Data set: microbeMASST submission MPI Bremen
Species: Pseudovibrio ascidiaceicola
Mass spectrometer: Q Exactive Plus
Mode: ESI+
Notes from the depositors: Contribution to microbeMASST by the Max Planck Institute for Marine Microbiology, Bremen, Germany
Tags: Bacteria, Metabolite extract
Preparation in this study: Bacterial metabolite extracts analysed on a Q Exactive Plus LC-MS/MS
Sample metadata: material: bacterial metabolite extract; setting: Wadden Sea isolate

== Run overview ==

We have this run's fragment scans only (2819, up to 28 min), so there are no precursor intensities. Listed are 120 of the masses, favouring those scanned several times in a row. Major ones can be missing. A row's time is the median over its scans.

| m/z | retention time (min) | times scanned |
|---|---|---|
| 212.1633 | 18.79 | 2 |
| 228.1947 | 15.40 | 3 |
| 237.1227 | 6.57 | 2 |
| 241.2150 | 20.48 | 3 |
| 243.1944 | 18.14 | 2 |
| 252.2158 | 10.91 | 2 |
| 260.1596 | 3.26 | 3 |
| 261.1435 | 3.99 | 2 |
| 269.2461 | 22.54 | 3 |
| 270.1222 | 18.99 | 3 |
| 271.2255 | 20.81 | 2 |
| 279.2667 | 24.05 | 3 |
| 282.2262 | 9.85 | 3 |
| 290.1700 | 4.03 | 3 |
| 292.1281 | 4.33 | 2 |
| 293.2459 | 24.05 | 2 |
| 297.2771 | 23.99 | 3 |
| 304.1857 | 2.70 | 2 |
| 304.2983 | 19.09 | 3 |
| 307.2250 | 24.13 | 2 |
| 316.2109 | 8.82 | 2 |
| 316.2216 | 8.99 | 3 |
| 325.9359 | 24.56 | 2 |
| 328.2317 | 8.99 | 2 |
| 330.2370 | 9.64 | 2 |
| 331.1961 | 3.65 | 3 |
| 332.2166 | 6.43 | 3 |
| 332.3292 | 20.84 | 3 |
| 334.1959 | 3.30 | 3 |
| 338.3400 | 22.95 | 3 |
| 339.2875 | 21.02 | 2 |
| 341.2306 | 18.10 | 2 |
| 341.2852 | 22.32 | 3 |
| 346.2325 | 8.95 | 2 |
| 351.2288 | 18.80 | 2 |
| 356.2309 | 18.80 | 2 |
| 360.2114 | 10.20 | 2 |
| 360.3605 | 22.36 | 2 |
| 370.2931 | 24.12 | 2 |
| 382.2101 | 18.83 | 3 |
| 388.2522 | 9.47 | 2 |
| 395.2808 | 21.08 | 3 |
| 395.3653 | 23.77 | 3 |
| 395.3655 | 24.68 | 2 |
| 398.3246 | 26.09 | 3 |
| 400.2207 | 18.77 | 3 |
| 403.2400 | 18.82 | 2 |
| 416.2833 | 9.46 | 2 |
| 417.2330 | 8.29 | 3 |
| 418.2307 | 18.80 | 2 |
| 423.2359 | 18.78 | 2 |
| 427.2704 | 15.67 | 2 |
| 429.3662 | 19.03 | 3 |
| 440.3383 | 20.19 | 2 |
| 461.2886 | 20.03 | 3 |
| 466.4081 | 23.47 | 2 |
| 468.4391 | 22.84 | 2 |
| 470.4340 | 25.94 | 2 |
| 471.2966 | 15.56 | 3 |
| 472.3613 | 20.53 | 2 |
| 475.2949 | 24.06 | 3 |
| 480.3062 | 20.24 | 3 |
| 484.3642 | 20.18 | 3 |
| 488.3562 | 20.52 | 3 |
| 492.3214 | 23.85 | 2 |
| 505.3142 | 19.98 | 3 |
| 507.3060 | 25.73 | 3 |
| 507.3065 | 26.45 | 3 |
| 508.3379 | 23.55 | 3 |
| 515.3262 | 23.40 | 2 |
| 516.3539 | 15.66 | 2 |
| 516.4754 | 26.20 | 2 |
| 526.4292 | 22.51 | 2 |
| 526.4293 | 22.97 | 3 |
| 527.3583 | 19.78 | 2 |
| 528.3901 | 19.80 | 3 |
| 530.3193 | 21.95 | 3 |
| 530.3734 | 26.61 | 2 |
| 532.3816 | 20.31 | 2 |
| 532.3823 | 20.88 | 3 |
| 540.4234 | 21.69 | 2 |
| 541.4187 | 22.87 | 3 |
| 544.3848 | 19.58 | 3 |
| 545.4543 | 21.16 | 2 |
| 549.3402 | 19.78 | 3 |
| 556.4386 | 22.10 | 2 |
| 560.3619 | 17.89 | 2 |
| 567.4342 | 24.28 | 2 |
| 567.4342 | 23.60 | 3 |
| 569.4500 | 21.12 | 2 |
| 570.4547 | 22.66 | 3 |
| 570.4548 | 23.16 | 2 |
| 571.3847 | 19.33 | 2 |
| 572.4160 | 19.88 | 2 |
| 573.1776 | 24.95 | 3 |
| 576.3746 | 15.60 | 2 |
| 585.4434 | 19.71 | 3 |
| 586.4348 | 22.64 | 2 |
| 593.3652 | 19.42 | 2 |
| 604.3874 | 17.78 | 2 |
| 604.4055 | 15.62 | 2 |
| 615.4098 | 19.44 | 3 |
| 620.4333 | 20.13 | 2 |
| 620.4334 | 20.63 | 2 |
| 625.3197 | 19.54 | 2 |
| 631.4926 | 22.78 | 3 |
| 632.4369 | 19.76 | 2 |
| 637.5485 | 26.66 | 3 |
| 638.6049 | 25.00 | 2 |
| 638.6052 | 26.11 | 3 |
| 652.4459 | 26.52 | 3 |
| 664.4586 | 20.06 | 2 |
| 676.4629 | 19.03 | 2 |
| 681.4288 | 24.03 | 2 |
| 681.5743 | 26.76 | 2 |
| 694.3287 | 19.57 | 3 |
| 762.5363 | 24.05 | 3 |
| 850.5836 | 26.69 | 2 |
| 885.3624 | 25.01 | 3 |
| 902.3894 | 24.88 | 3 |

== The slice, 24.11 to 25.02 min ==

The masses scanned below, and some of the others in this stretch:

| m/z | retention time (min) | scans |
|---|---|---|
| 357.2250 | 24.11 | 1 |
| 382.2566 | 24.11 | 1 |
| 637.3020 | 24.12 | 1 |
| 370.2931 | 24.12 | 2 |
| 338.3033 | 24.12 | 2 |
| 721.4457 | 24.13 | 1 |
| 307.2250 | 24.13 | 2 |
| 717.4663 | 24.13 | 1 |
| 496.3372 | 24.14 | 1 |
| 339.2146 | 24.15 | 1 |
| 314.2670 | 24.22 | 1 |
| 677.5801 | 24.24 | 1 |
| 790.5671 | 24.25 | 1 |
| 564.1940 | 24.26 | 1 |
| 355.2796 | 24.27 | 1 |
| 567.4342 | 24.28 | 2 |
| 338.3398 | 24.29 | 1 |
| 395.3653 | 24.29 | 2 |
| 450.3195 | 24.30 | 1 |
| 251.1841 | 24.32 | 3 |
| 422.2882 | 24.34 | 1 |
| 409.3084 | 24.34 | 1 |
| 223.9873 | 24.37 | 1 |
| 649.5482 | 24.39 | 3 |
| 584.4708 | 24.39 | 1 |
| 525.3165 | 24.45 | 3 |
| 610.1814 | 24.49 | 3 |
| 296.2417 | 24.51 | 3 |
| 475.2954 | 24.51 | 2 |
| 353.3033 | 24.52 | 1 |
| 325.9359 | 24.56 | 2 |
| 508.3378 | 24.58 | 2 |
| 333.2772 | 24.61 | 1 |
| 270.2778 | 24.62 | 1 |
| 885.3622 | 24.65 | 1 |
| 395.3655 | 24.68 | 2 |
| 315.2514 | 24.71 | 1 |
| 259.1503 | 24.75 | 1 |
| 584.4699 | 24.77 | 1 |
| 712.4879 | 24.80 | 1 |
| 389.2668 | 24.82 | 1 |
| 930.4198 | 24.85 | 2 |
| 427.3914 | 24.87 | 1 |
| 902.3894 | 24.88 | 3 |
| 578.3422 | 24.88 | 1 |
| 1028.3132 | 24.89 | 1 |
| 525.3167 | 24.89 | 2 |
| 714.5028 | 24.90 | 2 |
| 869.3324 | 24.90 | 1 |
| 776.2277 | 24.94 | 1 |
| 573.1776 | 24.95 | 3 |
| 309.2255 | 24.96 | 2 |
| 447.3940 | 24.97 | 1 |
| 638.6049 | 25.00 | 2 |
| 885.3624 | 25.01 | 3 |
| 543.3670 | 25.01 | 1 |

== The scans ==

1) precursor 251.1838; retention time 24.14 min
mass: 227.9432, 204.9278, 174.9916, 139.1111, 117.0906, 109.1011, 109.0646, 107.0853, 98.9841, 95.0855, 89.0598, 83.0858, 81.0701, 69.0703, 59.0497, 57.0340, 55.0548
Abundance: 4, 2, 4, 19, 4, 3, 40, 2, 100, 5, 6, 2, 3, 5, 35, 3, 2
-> Composition C12H27O5+; not identified further. This scan alone may not settle the call.

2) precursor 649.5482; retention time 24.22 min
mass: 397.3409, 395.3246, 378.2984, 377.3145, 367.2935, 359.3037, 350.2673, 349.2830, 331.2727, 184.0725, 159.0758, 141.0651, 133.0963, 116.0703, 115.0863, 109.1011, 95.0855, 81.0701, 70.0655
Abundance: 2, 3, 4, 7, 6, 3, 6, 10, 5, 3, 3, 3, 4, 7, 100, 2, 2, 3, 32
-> [M+H]+ of C39H72N2O5; a weak lead is CCCCCCC=CCCCCCCCC(=O)OC(C=CCCCCCCCC)CCCCCCC(=O)NC(CCCN)C(=O)O or something close to it. Likely class: Carboxylic acids and derivatives.
Possible structures for C39H72N2O5 [M+H]+ (probability): CCCCCCC=CCCCCCCCC(=O)OC(C=CCCCCCCCC)CCCCCCC(=O)NC(CCCN)C(=O)O 15% | none of these 85%
Fragment ions: 70.0655 = C4H8N+ | 115.0863 = C5H11N2O+ | 116.0703 = C5H10NO2+ | 331.2727 = C21H35N2O+ | 349.2830 = C21H37N2O2+ | 350.2673 = C21H36NO3+ | 367.2935 = C21H39N2O3+ | 377.3145 = C23H41N2O2+ | 378.2984 = C23H40NO3+

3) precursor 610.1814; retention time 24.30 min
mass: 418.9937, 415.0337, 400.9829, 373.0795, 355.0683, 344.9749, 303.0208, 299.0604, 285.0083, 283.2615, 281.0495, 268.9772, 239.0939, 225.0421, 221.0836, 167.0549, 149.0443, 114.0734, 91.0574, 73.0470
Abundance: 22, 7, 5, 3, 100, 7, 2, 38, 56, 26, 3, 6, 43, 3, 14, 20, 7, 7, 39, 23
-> Reads as siloxane background ion.

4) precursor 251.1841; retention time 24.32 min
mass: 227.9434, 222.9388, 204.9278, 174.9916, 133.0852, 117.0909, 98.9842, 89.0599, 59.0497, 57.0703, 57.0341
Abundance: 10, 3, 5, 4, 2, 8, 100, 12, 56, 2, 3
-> Composition C12H27O5+; not identified further. Much of the strong signal is not assigned to this ion.

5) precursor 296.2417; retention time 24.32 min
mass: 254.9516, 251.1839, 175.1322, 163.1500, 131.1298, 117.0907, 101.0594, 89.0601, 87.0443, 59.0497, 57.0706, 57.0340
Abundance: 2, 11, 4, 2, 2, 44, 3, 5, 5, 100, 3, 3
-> C14H34NO5+; most likely C14H30O5 as [M+NH4]+. No structure assigned.
Possible structures for C14H30O5 [M+NH4]+ (probability): CCOCC(C)OCC(C)OCC(C)OCC(C)O 27% | 2-[2-[2-(2-ethoxypropoxy)propoxy]propoxy]propan-1-ol, CCOC(C)COC(C)COC(C)COC(C)CO 8% | CCOCCCOCCCOCCCOCCCO (in silico) 3% | none of these 62%
Fragment ions: 59.0497 = C3H7O+ | 87.0443 = C4H7O2+ | 89.0601 = C4H9O2+ | 117.0907 = C6H13O2+ | 251.1839 = C12H27O5+ loss of C2H7N

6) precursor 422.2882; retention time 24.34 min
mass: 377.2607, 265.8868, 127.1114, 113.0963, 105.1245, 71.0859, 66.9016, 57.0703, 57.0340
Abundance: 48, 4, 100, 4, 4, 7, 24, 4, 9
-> Tentative composition C24H40NO5+.
Fragment ions: 57.0340 = C3H5O+ | 57.0703 = C4H9+ | 71.0859 = C5H11+ | 127.1114 = C8H15O+

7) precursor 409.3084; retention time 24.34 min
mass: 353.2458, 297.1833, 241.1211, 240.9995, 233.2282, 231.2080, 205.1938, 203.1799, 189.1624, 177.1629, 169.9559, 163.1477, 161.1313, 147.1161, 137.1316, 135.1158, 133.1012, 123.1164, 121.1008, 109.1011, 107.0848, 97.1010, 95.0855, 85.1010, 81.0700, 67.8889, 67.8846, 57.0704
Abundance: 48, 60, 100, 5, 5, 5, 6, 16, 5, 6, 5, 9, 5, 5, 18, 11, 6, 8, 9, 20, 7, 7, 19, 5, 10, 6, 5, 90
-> Tentative composition C28H41O2+.
Fragment ions: 57.0704 = C4H9+ | 81.0700 = C6H9+ | 85.1010 = C6H13+ | 95.0855 = C7H11+ | 97.1010 = C7H13+ | 107.0848 = C8H11+ | 109.1011 = C8H13+ | 121.1008 = C9H13+ | 123.1164 = C9H15+ | 133.1012 = C10H13+ | 135.1158 = C10H15+ | 137.1316 = C10H17+ | 147.1161 = C11H15+ | 161.1313 = C12H17+ | 163.1477 = C12H19+ | 177.1629 = C13H21+ | 189.1624 = C14H21+ | 203.1799 = C15H23+ | 205.1938 = C15H25+ | 241.1211 = C16H17O2+ | 297.1833 = C20H25O2+ | 353.2458 = C24H33O2+ loss of C4H8

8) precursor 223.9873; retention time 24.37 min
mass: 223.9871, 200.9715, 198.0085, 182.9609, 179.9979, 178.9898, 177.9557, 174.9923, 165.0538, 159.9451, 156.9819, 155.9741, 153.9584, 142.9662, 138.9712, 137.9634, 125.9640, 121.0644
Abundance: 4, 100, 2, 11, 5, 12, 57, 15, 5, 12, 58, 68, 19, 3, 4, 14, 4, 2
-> Reads as inorganic or metal-containing ion.

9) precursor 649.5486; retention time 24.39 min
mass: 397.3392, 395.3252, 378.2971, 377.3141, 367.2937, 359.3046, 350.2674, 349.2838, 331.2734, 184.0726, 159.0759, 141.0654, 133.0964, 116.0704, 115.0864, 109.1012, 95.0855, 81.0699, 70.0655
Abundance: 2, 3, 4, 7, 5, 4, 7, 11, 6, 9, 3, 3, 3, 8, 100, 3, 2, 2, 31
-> [M+H]+ of C39H72N2O5; a weak lead is CCCCCCC=CCCCCCCCC(=O)OC(C=CCCCCCCCC)CCCCCCC(=O)NC(CCCN)C(=O)O or something close to it. Likely class: Carboxylic acids and derivatives.
Possible structures for C39H72N2O5 [M+H]+ (probability): CCCCCCC=CCCCCCCCC(=O)OC(C=CCCCCCCCC)CCCCCCC(=O)NC(CCCN)C(=O)O 14% | none of these 86%
Fragment ions: 70.0655 = C4H8N+ | 115.0864 = C5H11N2O+ | 116.0704 = C5H10NO2+ | 331.2734 = C21H35N2O+ | 349.2838 = C21H37N2O2+ | 350.2674 = C21H36NO3+ | 367.2937 = C21H39N2O3+ | 377.3141 = C23H41N2O2+

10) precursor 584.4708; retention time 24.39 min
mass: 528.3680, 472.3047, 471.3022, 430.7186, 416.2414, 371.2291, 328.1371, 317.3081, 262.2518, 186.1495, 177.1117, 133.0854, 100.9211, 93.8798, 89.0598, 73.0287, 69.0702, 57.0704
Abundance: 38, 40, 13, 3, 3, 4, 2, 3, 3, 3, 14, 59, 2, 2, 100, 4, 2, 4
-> [M+NH4]+ of C30H62O9; a weak lead is CCCCCCCCCCCCCCOCCOCCOCCOCCOCCOCCOCCOCCO or something close to it. Likely class: Organooxygen compounds.
Possible structures for C30H62O9 [M+NH4]+ (probability): CCCCCCCCCCCCCCOCCOCCOCCOCCOCCOCCOCCOCCO 38% | none of these 62%
Fragment ions: 73.0287 = C3H5O2+ | 89.0598 = C4H9O2+ | 133.0854 = C6H13O3+ | 177.1117 = C8H17O4+

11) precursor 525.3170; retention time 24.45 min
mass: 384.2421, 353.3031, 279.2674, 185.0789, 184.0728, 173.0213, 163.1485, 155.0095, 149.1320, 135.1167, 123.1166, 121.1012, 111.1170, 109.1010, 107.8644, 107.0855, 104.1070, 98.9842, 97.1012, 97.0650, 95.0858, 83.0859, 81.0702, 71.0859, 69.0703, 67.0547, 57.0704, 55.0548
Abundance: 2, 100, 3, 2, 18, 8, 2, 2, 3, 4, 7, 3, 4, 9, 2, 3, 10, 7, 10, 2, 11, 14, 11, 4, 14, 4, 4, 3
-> C25H50O9P+; most likely C25H49O9P as [M+H]+. No structure assigned. Likely class: Glycerophospholipids.
Fragment ions: 57.0704 = C4H9+ | 69.0703 = C5H9+ | 81.0702 = C6H9+ | 83.0859 = C6H11+ | 95.0858 = C7H11+ | 97.1012 = C7H13+ | 98.9842 = H4O4P+ | 109.1010 = C8H13+ | 123.1166 = C9H15+ | 135.1167 = C10H15+ | 173.0213 = C3H10O6P+ | 353.3031 = C22H41O3+

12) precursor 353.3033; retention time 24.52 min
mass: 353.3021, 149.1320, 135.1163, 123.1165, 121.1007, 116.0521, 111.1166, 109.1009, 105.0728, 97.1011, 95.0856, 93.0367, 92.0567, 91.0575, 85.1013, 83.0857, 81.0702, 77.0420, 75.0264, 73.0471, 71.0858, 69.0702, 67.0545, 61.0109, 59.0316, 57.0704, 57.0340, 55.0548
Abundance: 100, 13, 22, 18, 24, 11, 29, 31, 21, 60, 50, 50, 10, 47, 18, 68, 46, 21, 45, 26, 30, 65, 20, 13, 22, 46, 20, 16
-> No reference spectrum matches. Tentative formulas, best first: C22H41O3+ 0.54. If C22H41O3+: assigned product ions: 149.1320 C11H17+, 135.1163 C10H15+, 123.1165 C9H15+, 121.1007 C9H13+, 111.1166 C8H15+, 109.1009 C8H13+, 97.1011 C7H13+, 95.0856 C7H11+, 85.1013 C6H13+, 83.0857 C6H11+, 81.0702 C6H9+, 71.0858 C5H11+, 69.0702 C5H9+, 67.0545 C5H7+, 57.0704 C4H9+, 57.0340 C3H5O+, 55.0548 C4H7+.

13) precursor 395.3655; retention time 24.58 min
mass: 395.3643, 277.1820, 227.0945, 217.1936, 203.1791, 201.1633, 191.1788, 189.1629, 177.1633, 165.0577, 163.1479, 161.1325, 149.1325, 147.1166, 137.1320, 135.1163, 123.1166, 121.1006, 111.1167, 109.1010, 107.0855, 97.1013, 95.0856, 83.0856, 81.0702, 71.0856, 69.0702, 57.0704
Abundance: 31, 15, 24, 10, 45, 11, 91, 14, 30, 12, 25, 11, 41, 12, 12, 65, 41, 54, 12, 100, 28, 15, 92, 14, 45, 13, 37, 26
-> Tentative composition C29H47+.
Fragment ions: 57.0704 = C4H9+ | 69.0702 = C5H9+ | 71.0856 = C5H11+ | 81.0702 = C6H9+ | 83.0856 = C6H11+ | 95.0856 = C7H11+ | 97.1013 = C7H13+ | 107.0855 = C8H11+ | 109.1010 = C8H13+ | 111.1167 = C8H15+ | 121.1006 = C9H13+ | 123.1166 = C9H15+ | 135.1163 = C10H15+ | 137.1320 = C10H17+ | 147.1166 = C11H15+ | 149.1325 = C11H17+ | 161.1325 = C12H17+ | 163.1479 = C12H19+ | 177.1633 = C13H21+ | 189.1629 = C14H21+ | 191.1788 = C14H23+ | 201.1633 = C15H21+ | 203.1791 = C15H23+ | 395.3643 = C29H47+ precursor

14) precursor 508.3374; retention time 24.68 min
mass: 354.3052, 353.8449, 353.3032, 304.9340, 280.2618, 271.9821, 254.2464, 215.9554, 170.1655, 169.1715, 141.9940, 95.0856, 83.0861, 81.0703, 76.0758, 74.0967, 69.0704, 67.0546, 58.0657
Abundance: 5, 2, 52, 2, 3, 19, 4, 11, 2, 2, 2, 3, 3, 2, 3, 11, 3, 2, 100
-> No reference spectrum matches. Tentative formulas, best first: C25H51NO7P+ 0.77. If C25H51NO7P+: assigned product ions: 353.3032 C22H41O3+, 254.2464 C16H32NO+, 74.0967 C4H12N+, 58.0657 C3H8N+.

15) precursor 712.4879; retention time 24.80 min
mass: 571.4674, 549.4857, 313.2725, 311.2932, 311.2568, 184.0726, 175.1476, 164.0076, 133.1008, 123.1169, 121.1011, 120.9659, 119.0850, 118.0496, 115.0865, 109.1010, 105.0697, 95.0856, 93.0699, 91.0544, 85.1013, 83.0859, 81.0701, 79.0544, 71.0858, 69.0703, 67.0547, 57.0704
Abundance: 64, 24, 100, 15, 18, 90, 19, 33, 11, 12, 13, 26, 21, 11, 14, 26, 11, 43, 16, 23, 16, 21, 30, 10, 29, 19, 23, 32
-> Tentative composition C39H71NO8P+. Likely class: Glycerophospholipids.
Fragment ions: 57.0704 = C4H9+ | 67.0547 = C5H7+ | 69.0703 = C5H9+ | 71.0858 = C5H11+ | 79.0544 = C6H7+ | 81.0701 = C6H9+ | 83.0859 = C6H11+ | 85.1013 = C6H13+ | 91.0544 = C7H7+ | 93.0699 = C7H9+ | 95.0856 = C7H11+ | 105.0697 = C8H9+ | 109.1010 = C8H13+ | 118.0496 = C4H8NO3+ | 119.0850 = C9H11+ | 121.1011 = C9H13+ | 123.1169 = C9H15+ | 133.1008 = C10H13+ | 175.1476 = C13H19+ | 184.0726 = C5H15NO4P+ | 311.2568 = C19H35O3+ | 311.2932 = C20H39O2+ | 313.2725 = C19H37O3+ | 549.4857 = C35H65O4+

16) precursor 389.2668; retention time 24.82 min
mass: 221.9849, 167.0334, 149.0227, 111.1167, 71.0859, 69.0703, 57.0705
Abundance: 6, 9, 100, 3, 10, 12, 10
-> C24H37O4+; most likely C24H36O4 as [M+H]+. No structure assigned. Likely class: Benzene and substituted derivatives.
Possible structures for C24H36O4 [M+H]+ (probability): 2-O-(2-cyclohexylethyl) 1-O-octyl benzene-1,2-dicarboxylate, CCCCCCCCOC(=O)c1ccccc1C(=O)OCCC1CCCCC1 14% | CCCCC(CC)COC(=O)c1ccccc1C(=O)OCCC1CCCCC1 14% | 2-O-(2-ethylcyclohexyl) 1-O-octyl benzene-1,2-dicarboxylate, CCCCCCCCOC(=O)c1ccccc1C(=O)OC1CCCCC1CC 5% | none of these 67%
Fragment ions: 57.0705 = C4H9+ | 69.0703 = C5H9+ | 71.0859 = C5H11+ | 149.0227 = C8H5O3+ | 167.0334 = C8H7O4+

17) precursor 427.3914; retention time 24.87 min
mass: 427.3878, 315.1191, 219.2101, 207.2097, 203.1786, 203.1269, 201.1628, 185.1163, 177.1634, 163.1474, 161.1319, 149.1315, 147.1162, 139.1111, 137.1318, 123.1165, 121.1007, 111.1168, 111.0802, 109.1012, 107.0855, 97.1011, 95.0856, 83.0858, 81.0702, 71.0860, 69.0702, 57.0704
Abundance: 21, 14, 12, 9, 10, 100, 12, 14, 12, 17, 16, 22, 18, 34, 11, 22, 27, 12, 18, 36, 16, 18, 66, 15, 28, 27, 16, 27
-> Composition C30H51O+; not identified further.
Fragment ions: 57.0704 = C4H9+ | 69.0702 = C5H9+ | 71.0860 = C5H11+ | 81.0702 = C6H9+ | 83.0858 = C6H11+ | 95.0856 = C7H11+ | 97.1011 = C7H13+ | 107.0855 = C8H11+ | 109.1012 = C8H13+ | 111.0802 = C7H11O+ | 111.1168 = C8H15+ | 121.1007 = C9H13+ | 123.1165 = C9H15+ | 137.1318 = C10H17+ | 139.1111 = C9H15O+ | 147.1162 = C11H15+ | 149.1315 = C11H17+ | 161.1319 = C12H17+ | 163.1474 = C12H19+ | 177.1634 = C13H21+ | 201.1628 = C15H21+ | 203.1786 = C15H23+ | 207.2097 = C15H27+ | 219.2101 = C16H27+ | 427.3878 = C30H51O+ precursor

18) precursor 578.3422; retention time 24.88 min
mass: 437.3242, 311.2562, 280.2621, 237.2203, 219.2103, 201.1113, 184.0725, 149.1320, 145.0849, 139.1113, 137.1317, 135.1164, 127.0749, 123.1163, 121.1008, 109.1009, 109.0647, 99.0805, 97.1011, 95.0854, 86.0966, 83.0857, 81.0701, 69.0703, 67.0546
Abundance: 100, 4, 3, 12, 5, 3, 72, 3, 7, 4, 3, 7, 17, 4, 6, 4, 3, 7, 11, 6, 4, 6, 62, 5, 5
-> Composition C28H53NO9P+; not identified further. Likely class: Glycerophospholipids.
Fragment ions: 67.0546 = C5H7+ | 69.0703 = C5H9+ | 81.0701 = C6H9+ | 83.0857 = C6H11+ | 95.0854 = C7H11+ | 97.1011 = C7H13+ | 99.0805 = C6H11O+ | 121.1008 = C9H13+ | 123.1163 = C9H15+ | 127.0749 = C7H11O2+ | 135.1164 = C10H15+ | 145.0849 = C7H13O3+ | 184.0725 = C5H15NO4P+ | 219.2103 = C16H27+ | 237.2203 = C16H29O+ | 311.2562 = C19H35O3+ | 437.3242 = C26H45O5+

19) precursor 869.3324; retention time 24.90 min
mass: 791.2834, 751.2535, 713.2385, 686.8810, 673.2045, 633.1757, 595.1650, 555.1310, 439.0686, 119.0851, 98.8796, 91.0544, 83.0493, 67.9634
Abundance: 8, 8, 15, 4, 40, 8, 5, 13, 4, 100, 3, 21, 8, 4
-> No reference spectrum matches. No formula scored well. Low-mass fragments fit 119.0851 C9H11+, 91.0544 C7H7+, 83.0493 C5H7O+. Commonly read as 91.0544 (benzyl or tropylium), though other structures fit.

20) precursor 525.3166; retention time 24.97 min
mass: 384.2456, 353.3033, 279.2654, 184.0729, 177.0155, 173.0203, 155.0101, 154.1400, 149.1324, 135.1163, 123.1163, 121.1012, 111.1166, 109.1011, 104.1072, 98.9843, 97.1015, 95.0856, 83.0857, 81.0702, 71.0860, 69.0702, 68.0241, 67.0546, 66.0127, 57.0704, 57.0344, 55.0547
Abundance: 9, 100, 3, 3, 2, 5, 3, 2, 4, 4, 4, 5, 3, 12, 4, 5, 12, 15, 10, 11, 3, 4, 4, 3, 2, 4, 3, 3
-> C25H50O9P+; most likely C25H49O9P as [M+H]+. No structure assigned.
Fragment ions: 57.0704 = C4H9+ | 69.0702 = C5H9+ | 81.0702 = C6H9+ | 83.0857 = C6H11+ | 95.0856 = C7H11+ | 97.1015 = C7H13+ | 98.9843 = H4O4P+ | 109.1011 = C8H13+ | 121.1012 = C9H13+ | 123.1163 = C9H15+ | 149.1324 = C11H17+ | 173.0203 = C3H10O6P+ | 353.3033 = C22H41O3+

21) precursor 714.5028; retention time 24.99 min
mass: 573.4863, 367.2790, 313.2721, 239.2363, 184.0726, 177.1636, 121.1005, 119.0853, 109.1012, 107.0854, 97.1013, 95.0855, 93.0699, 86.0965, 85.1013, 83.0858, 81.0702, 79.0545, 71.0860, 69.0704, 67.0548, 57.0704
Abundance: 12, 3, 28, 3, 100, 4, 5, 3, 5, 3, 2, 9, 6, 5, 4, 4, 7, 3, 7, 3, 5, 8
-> Composition C39H73NO8P+; not identified further.
Fragment ions: 57.0704 = C4H9+ | 67.0548 = C5H7+ | 71.0860 = C5H11+ | 81.0702 = C6H9+ | 85.1013 = C6H13+ | 86.0965 = C5H12N+ | 93.0699 = C7H9+ | 95.0855 = C7H11+ | 109.1012 = C8H13+ | 121.1005 = C9H13+ | 184.0726 = C5H15NO4P+ | 313.2721 = C19H37O3+ | 573.4863 = C37H65O4+

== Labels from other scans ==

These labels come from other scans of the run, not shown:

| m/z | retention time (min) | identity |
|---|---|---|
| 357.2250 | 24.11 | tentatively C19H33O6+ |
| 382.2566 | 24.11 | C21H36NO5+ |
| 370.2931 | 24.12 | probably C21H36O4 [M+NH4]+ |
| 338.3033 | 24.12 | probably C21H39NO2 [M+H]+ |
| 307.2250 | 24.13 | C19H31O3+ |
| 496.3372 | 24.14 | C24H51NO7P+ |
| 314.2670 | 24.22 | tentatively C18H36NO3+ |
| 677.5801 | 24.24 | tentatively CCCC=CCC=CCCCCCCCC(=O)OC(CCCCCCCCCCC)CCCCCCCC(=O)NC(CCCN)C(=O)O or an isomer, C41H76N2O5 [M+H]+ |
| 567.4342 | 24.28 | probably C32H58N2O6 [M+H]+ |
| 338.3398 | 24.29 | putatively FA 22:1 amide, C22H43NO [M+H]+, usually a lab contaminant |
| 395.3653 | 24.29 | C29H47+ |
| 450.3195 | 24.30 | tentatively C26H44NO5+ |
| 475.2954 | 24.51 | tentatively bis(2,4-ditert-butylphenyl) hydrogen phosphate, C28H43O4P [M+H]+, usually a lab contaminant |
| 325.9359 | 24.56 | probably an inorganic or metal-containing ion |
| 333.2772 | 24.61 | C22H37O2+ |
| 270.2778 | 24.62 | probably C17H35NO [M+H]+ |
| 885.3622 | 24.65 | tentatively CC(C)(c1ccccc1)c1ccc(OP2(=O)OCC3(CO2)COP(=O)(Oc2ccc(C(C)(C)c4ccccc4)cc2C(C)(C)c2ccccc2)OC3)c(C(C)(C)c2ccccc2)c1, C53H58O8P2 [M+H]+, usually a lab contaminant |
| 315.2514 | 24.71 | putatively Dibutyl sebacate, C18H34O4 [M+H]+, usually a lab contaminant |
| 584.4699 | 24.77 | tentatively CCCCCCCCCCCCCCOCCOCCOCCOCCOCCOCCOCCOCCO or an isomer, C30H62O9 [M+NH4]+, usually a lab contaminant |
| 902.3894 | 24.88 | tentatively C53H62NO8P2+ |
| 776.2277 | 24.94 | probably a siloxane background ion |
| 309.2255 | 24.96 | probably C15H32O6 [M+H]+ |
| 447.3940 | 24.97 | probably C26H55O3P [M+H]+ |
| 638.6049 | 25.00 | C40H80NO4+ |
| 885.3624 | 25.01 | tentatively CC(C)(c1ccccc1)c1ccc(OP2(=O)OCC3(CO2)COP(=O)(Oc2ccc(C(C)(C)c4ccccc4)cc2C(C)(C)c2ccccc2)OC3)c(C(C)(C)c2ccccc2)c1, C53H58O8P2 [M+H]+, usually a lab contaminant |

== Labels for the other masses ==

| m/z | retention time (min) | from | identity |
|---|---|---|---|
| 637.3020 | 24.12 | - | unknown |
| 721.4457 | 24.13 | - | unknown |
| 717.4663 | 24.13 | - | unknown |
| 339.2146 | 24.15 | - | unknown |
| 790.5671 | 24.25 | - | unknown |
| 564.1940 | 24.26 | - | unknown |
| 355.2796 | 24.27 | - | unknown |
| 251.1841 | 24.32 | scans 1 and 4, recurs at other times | probably C12H27O5+ (perhaps background, or a peak's tail) |
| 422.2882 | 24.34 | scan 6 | tentatively C24H40NO5+ |
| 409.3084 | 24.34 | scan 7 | tentatively C28H41O2+ |
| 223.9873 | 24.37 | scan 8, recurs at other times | probably an inorganic or metal-containing ion (perhaps background, or a peak's tail) |
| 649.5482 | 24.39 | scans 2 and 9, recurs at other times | tentatively CCCCCCC=CCCCCCCCC(=O)OC(C=CCCCCCCCC)CCCCCCC(=O)NC(CCCN)C(=O)O or an isomer, C39H72N2O5 [M+H]+ (perhaps background, or a peak's tail) |
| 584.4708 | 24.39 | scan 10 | tentatively CCCCCCCCCCCCCCOCCOCCOCCOCCOCCOCCOCCOCCO or an isomer, C30H62O9 [M+NH4]+, usually a lab contaminant |
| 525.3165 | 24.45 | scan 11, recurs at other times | probably C25H49O9P [M+H]+ (perhaps background, or a peak's tail) |
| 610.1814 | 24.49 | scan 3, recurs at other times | probably a siloxane background ion (perhaps background, or a peak's tail) |
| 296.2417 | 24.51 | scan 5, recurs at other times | probably C14H30O5 [M+NH4]+ (perhaps background, or a peak's tail) |
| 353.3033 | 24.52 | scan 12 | unknown |
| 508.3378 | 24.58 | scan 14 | unknown |
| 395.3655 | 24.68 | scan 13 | tentatively C29H47+ |
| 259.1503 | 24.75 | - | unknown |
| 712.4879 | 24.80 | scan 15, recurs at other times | tentatively C39H71NO8P+ (perhaps background, or a peak's tail) |
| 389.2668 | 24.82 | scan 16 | probably C24H36O4 [M+H]+ |
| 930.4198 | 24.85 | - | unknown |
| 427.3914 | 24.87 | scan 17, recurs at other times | C30H51O+ (perhaps background, or a peak's tail) |
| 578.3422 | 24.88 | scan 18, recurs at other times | C28H53NO9P+ (perhaps background, or a peak's tail) |
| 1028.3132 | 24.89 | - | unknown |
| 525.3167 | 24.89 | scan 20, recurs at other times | probably C25H49O9P [M+H]+ (perhaps background, or a peak's tail) |
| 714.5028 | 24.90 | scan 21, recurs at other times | C39H73NO8P+ (perhaps background, or a peak's tail) |
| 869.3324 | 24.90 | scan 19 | unknown |
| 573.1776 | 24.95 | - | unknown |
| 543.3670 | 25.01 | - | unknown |